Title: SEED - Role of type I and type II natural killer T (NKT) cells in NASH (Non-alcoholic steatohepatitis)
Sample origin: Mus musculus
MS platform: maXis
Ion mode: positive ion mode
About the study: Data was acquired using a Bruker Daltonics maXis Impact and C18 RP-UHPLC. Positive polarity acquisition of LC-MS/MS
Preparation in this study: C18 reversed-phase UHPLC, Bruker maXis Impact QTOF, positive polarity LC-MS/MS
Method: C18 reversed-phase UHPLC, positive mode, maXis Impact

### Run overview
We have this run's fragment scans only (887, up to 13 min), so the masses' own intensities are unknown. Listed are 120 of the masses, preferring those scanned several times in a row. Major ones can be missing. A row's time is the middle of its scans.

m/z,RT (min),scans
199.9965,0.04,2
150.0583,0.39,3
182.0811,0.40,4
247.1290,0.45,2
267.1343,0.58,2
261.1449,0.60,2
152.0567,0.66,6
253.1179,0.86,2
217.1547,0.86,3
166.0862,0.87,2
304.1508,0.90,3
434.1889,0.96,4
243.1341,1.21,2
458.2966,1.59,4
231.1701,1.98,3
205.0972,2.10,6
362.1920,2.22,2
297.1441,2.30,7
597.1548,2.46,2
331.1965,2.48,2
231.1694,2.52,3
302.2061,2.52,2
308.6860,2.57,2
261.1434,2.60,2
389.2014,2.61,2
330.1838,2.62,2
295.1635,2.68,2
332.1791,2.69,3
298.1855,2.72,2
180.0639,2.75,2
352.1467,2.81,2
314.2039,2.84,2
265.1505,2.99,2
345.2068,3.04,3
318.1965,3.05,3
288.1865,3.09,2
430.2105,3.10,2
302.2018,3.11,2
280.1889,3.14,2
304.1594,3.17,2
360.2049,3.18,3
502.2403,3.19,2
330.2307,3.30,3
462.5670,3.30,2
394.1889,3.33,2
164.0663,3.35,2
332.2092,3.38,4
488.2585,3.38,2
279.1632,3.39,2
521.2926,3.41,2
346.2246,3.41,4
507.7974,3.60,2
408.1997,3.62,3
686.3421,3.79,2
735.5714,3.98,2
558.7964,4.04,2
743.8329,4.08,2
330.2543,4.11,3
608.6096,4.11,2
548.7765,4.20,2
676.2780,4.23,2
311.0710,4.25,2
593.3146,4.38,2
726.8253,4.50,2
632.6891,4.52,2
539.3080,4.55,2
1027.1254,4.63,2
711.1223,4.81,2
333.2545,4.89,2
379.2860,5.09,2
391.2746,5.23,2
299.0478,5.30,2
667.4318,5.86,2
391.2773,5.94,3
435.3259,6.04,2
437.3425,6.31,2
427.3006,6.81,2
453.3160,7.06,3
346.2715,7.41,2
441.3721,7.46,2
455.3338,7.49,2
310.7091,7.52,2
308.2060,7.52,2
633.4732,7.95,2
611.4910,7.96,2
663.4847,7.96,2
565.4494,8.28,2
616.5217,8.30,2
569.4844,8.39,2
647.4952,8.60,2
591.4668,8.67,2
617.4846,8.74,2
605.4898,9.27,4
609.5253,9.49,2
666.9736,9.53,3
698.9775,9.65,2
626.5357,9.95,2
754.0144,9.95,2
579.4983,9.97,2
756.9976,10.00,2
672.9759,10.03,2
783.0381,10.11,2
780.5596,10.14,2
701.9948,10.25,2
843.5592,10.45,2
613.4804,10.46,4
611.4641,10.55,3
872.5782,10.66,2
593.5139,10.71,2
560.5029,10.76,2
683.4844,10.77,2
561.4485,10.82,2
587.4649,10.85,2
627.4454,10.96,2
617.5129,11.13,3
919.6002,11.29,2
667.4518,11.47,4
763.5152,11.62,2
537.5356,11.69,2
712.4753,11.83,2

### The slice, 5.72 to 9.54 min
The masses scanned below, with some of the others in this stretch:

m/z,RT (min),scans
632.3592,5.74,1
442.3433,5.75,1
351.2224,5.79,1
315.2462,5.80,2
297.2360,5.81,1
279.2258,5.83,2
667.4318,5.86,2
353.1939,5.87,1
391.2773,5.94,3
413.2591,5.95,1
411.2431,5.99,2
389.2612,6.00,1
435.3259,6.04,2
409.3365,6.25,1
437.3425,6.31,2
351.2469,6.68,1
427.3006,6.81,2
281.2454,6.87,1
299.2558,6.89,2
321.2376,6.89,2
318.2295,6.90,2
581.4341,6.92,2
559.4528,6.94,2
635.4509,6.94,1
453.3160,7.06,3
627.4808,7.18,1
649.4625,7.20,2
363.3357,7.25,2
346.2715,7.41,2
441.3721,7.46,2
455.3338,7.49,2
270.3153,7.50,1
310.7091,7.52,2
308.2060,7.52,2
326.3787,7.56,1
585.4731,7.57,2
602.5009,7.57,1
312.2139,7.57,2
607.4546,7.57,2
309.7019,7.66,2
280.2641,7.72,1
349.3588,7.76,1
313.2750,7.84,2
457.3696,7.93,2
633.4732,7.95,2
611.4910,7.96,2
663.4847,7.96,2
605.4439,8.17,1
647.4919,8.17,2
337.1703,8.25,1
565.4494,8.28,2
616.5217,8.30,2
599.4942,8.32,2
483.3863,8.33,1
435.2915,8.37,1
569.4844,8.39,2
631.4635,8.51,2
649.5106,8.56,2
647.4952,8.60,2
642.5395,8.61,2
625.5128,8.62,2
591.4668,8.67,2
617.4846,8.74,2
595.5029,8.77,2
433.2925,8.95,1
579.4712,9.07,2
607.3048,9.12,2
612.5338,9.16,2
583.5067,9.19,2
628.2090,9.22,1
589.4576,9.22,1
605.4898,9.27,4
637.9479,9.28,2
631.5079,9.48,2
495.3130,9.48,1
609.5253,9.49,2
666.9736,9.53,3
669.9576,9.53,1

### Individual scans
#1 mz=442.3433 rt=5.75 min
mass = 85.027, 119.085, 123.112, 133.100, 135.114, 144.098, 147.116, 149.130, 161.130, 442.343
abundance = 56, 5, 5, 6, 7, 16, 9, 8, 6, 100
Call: No formula scored well. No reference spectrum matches.

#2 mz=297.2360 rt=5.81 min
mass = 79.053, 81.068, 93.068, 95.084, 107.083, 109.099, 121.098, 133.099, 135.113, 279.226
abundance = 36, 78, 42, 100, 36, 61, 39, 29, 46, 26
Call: Mass differences fit H2O to 279.226. No formula scored well. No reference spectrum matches.

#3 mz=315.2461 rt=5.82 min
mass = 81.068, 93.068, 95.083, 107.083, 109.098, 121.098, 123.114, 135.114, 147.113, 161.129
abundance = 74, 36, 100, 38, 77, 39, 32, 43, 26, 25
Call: No formula scored well. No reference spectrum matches.

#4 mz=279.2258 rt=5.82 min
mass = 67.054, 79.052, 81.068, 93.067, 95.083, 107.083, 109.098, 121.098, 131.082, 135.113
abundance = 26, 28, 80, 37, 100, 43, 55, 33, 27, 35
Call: No formula scored well. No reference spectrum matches.

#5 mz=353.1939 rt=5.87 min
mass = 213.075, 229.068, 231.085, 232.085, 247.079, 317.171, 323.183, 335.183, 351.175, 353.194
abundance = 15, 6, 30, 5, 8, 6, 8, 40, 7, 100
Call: Mass differences fit H2O to 335.183, CH2O to 323.183, 2 H2O to 317.171. No formula scored well. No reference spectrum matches.

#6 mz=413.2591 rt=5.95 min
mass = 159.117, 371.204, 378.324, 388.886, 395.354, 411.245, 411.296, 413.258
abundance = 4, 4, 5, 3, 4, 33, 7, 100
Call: Fragments with one fitting formula: 159.117 C12H15+. Tentative formulas, best first: C28H33N2O+ 0.13. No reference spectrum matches.

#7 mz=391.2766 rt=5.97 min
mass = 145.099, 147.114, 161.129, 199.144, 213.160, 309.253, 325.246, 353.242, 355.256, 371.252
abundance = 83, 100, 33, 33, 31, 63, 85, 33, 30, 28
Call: Mass differences fit 2 H2O to 355.256. No formula scored well. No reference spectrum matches.

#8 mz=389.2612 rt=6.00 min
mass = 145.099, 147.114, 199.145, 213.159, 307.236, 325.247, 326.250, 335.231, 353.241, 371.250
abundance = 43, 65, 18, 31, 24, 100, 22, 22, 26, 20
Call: Mass differences fit H2O to 371.250, 2 H2O to 353.241, 3 H2O to 335.231, CH2O2 + H2O to 325.247. No formula scored well. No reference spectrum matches.

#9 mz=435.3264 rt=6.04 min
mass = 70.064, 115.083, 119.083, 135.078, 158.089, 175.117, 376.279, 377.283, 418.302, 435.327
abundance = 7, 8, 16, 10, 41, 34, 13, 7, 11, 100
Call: Mass differences fit NH3 to 418.302. Fragments with one fitting formula: 70.064 C4H8N+. Commonly read as 70.064 (proline immonium), though other structures fit. No formula scored well. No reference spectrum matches.

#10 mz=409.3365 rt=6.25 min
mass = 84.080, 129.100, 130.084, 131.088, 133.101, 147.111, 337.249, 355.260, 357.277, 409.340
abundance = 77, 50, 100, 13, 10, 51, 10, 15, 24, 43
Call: Fragments with one fitting formula: 147.111 C6H15N2O2+, 133.101 C10H13+, 84.080 C5H10N+. Commonly read as 84.080 (lysine or pipecolate immonium), though other structures fit. No formula scored well. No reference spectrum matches.

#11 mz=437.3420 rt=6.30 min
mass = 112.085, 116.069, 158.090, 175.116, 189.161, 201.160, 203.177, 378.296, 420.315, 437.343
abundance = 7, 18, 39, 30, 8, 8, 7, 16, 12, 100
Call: Mass differences fit NH3 to 420.315. No formula scored well. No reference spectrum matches.

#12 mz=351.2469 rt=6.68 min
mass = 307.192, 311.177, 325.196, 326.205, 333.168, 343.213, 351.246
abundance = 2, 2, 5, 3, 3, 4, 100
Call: Ion formula probably C19H36NaO4+. Another ion of the same compound would help confirm this.

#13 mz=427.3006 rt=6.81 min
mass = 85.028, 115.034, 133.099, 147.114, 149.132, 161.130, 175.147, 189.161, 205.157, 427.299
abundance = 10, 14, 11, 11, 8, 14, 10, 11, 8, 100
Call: No formula scored well. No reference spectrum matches.

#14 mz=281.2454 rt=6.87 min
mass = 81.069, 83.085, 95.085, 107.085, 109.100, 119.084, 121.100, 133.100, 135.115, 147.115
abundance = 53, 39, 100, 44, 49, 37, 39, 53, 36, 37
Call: Ion formula probably C18H33O2+. This scan alone may not settle the call. (p = 0.87).
Annotated peaks:
- 81.069 C6H9+
- 83.085 C6H11+
- 95.085 C7H11+
- 107.085 C8H11+
- 109.100 C8H13+
- 119.084 C9H11+
- 121.100 C9H13+
- 133.100 C10H13+
- 135.115 C10H15+
- 147.115 C11H15+

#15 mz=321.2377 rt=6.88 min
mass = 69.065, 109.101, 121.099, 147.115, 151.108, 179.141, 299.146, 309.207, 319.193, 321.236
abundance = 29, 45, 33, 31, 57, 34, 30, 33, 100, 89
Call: Ion formula probably C18H34NaO3+. Another ion of the same compound would help confirm this. (p = 0.86).
Annotated peaks:
- 109.101 C8H13+
- 151.108 C8H16NaO+
- 179.141 C10H20NaO+
- 321.236 C18H34NaO3+ precursor

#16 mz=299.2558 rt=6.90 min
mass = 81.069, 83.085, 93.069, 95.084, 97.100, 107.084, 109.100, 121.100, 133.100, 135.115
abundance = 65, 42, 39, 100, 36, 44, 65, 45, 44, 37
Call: Tentatively the lipid FA 18:1;O (C18H34O3, [M+H]+). (p = 0.51).
Annotated peaks:
- 81.069 C6H9+
- 83.085 C6H11+
- 93.069 C7H9+
- 95.084 C7H11+
- 97.100 C7H13+
- 107.084 C8H11+
- 109.100 C8H13+
- 121.100 C9H13+
- 133.100 C10H13+
- 135.115 C10H15+

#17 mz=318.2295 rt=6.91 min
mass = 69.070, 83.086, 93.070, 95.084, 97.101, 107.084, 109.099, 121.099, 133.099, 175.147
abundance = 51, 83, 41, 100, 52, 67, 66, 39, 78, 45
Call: Fragments with one fitting formula: 97.101 C7H13+, 83.086 C6H11+, 69.070 C5H9+. No formula scored well. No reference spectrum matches.

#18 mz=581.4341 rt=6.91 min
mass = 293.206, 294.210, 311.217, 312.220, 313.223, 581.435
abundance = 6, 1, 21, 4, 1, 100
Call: C32H62NaO7+; most likely C32H62O7 as [M+Na]+. No structure assigned. (p = 0.94).
Annotated peaks:
- 293.206 C16H30NaO3+
- 311.217 C16H32NaO4+
- 581.435 C32H62NaO7+ precursor

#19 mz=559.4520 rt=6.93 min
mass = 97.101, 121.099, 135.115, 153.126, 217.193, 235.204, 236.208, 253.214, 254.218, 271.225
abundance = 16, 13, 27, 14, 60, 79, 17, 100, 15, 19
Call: Comes out with scan 18, and the two masses fit one molecule, C32H62O7, as [M+Na]+ there and [M+H]+ here. That would make the ion C32H63O7+.
Chance of each structure for C32H62O7 [M+H]+:
- O=C(O)CCCCCCCCC(O)CCCCCCOC(=O)CCCCCCCCC(O)CCCCCCO: 0.07
- O=C(O)CCCCCCCCC(CCCCCCO)OC(=O)CCCCCCCCC(O)CCCCCCO: 0.06
- not listed: 0.87
Annotated peaks:
- 97.101 C7H13+
- 121.099 C9H13+
- 135.115 C10H15+
- 153.126 C10H17O+
- 217.193 C16H25+
- 235.204 C16H27O+
- 253.214 C16H29O2+
- 271.225 C16H31O3+

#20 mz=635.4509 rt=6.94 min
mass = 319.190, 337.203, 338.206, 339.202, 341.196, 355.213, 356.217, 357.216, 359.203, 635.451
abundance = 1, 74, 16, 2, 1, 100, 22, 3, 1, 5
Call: Tentative formulas, best first: C37H63O8+ 0.28. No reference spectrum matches.

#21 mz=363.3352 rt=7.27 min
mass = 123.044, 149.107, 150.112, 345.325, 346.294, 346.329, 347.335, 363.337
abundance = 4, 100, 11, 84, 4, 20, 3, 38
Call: C23H43N2O+; most likely C23H42N2O as [M+H]+. No structure assigned. (p = 0.94).
Annotated peaks:
- 149.107 C9H13N2+
- 345.325 C23H41N2+
- 363.337 C23H43N2O+ precursor

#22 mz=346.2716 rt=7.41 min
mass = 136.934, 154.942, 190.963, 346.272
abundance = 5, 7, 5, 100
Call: Ion formula C20H37NNaO2+; adduct and structure open. Another ion of the same compound would help confirm this.

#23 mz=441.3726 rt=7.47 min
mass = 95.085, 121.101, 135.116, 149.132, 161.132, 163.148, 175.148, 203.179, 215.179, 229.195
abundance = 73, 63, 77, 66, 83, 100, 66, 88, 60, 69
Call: Soyaspongenol C, C30H48O2, [M+H]+, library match (level 2). SMILES CC1(C)C=CC2(C)CCC3(C)C(=CCC4C5(C)CCC(O)C(C)(CO)C5CCC43C)C2C1.
Annotated peaks:
- 95.085 C7H11+
- 121.101 C9H13+
- 135.116 C10H15+
- 149.132 C11H17+
- 161.132 C12H17+
- 163.148 C12H19+
- 175.148 C13H19+
- 203.179 C15H23+
- 215.179 C16H23+
- 229.195 C17H25+

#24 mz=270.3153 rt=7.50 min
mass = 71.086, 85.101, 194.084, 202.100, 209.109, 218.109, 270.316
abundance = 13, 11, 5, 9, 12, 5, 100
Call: Ion formula C18H40N+; adduct and structure open.

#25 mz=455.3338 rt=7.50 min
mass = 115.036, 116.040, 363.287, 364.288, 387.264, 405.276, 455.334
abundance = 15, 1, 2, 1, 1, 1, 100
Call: C24H48NaO6+; most likely C24H48O6 as [M+Na]+. No structure assigned. (p = 0.98).
Annotated peaks:
- 115.036 C3H8NaO3+
- 455.334 C24H48NaO6+ precursor

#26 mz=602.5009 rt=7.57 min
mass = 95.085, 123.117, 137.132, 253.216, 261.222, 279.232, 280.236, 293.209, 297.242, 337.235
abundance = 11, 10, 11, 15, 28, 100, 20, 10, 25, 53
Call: Ion formula probably C34H68NO7+. Another ion of the same compound would help confirm this. (p = 0.75).
Annotated peaks:
- 95.085 C7H11+
- 123.117 C9H15+
- 137.132 C10H17+
- 253.216 C16H29O2+
- 261.222 C18H29O+
- 279.232 C18H31O2+
- 293.209 C18H29O3+
- 297.242 C18H33O3+

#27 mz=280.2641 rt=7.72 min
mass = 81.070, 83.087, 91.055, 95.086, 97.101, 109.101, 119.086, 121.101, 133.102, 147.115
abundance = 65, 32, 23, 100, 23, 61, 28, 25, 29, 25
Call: Tentatively the lipid FA 18:2 amide (C18H33NO, [M+H]+). (p = 0.64).
Annotated peaks:
- 81.070 C6H9+
- 83.087 C6H11+
- 91.055 C7H7+
- 95.086 C7H11+
- 97.101 C7H13+
- 109.101 C8H13+
- 119.086 C9H11+
- 121.101 C9H13+
- 133.102 C10H13+
- 147.115 C11H15+

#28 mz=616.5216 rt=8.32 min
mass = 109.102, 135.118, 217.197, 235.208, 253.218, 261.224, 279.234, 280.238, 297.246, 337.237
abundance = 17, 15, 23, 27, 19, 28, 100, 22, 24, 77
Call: Ion formula probably C35H70NO7+. (p = 0.61).
Annotated peaks:
- 109.102 C8H13+
- 135.118 C10H15+
- 217.197 C16H25+
- 253.218 C16H29O2+
- 337.237 C20H33O4+

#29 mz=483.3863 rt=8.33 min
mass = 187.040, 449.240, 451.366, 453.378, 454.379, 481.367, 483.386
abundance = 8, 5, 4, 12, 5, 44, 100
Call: Mass differences fit CH2O to 453.378. Tentative formulas, best first: C29H55O3S+ 0.11. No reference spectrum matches.

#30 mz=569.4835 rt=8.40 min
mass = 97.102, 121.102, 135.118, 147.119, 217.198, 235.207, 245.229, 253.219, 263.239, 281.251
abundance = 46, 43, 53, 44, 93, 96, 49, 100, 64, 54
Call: Fragments with one fitting formula: 135.118 C10H15+, 121.102 C9H13+, 97.102 C7H13+. No formula scored well. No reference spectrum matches.

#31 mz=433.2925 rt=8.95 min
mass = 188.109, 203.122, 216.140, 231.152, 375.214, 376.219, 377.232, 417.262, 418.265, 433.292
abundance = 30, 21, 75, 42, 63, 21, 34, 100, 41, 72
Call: Mass differences fit C4H8 to 377.232. No formula scored well. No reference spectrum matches.

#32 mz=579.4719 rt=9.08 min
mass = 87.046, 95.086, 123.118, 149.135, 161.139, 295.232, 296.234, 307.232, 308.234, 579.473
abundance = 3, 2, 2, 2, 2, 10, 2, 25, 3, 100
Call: Fragments with one fitting formula: 161.139 C6H17N4O+, 123.118 C9H15+. Tentative formulas, best first: C34H63N2O5+ 0.12. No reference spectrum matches.

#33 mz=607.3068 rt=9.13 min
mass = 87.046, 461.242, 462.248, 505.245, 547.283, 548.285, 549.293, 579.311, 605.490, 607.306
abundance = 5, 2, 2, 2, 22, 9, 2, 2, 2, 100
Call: Mass differences fit CO to 579.311, C2H4O2 to 547.283. No formula scored well. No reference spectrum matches.

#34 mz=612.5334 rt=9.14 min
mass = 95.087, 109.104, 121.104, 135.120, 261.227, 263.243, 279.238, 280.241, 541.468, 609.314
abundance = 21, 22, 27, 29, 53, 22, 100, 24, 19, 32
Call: Fragments with one fitting formula: 95.087 C7H11+. No formula scored well. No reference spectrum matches.

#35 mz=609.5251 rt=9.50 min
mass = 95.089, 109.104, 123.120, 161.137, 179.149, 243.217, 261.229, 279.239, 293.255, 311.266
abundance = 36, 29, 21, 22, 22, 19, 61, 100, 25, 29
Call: No formula scored well. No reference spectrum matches.

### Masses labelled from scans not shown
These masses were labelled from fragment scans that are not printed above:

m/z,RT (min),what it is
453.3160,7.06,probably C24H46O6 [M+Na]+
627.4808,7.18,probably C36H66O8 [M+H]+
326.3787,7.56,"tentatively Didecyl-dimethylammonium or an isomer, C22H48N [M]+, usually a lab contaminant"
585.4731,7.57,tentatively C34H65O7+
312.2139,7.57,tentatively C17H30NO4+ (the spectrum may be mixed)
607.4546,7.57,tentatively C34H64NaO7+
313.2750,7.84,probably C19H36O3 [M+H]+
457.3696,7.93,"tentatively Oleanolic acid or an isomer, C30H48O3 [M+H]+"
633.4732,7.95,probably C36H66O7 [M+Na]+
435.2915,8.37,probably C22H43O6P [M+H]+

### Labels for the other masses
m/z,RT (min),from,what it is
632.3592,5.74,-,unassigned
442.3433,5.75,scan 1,unassigned
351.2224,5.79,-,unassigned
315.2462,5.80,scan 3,unassigned
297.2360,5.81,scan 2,unassigned
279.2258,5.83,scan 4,unassigned
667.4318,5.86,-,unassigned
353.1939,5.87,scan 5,unassigned
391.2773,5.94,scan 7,unassigned
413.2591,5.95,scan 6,unassigned
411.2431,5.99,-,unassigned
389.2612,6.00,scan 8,unassigned
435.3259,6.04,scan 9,unassigned
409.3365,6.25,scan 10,unassigned
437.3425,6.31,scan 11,unassigned
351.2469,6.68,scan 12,tentatively C19H36NaO4+
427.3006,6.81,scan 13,unassigned
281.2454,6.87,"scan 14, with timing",probably [M+H-H2O]+ of the molecule that gives 299.2558 (tentatively FA 18:1;O)
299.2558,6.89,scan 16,"tentatively FA 18:1;O, C18H34O3 [M+H]+"
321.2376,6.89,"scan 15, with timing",probably [M+Na]+ of the molecule that gives 299.2558 (tentatively FA 18:1;O)
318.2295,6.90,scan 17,unassigned
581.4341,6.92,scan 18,probably C32H62O7 [M+Na]+
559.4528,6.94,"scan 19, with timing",probably [M+H]+ of the molecule that gives 581.4341 (C32H62O7)
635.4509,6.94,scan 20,unassigned
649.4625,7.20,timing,probably [M+Na]+ of the molecule that gives 627.4808 (C36H66O8)
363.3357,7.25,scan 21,probably C23H42N2O [M+H]+
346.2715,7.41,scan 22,probably C20H37NNaO2+
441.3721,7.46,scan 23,"putatively Soyaspongenol C, C30H48O2 [M+H]+"
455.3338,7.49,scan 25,probably C24H48O6 [M+Na]+
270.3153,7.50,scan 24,probably C18H40N+
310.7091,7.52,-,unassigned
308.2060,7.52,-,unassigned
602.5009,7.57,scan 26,tentatively C34H68NO7+
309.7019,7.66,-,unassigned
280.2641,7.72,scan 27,"tentatively FA 18:2 amide, C18H33NO [M+H]+"
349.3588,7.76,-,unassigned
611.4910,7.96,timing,probably [M+H]+ of the molecule that gives 633.4732 (C36H66O7)
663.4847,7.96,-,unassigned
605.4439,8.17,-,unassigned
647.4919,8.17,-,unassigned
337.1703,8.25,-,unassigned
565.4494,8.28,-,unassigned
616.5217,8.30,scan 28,tentatively C35H70NO7+
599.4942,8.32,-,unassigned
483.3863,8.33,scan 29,unassigned
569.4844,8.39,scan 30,unassigned
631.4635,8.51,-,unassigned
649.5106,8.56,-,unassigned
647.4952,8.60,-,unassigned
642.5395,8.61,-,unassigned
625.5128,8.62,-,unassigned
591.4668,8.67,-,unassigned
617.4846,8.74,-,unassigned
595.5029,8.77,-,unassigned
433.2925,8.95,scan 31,unassigned
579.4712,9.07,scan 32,unassigned
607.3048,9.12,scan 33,unassigned
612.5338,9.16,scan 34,unassigned
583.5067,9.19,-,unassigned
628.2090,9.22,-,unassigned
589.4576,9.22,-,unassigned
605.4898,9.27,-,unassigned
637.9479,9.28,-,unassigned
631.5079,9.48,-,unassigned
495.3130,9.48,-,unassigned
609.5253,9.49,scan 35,unassigned
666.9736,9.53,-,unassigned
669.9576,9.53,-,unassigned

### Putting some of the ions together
- At 6.89 min, 3 masses probably come from one molecule, tentatively FA 18:1;O (C18H34O3): 299.2558 [M+H]+, 321.2376 [M+Na]+ and 281.2454 [M+H-H2O]+.
- At 6.92 min, 2 masses probably come from one molecule, C32H62O7: 581.4341 [M+Na]+ and 559.4528 [M+H]+.
- At 7.18 min, 2 masses probably come from one molecule, C36H66O8: 627.4808 [M+H]+ and 649.4625 [M+Na]+.
- At 7.95 min, 2 masses probably come from one molecule, C36H66O7: 633.4732 [M+Na]+ and 611.4910 [M+H]+.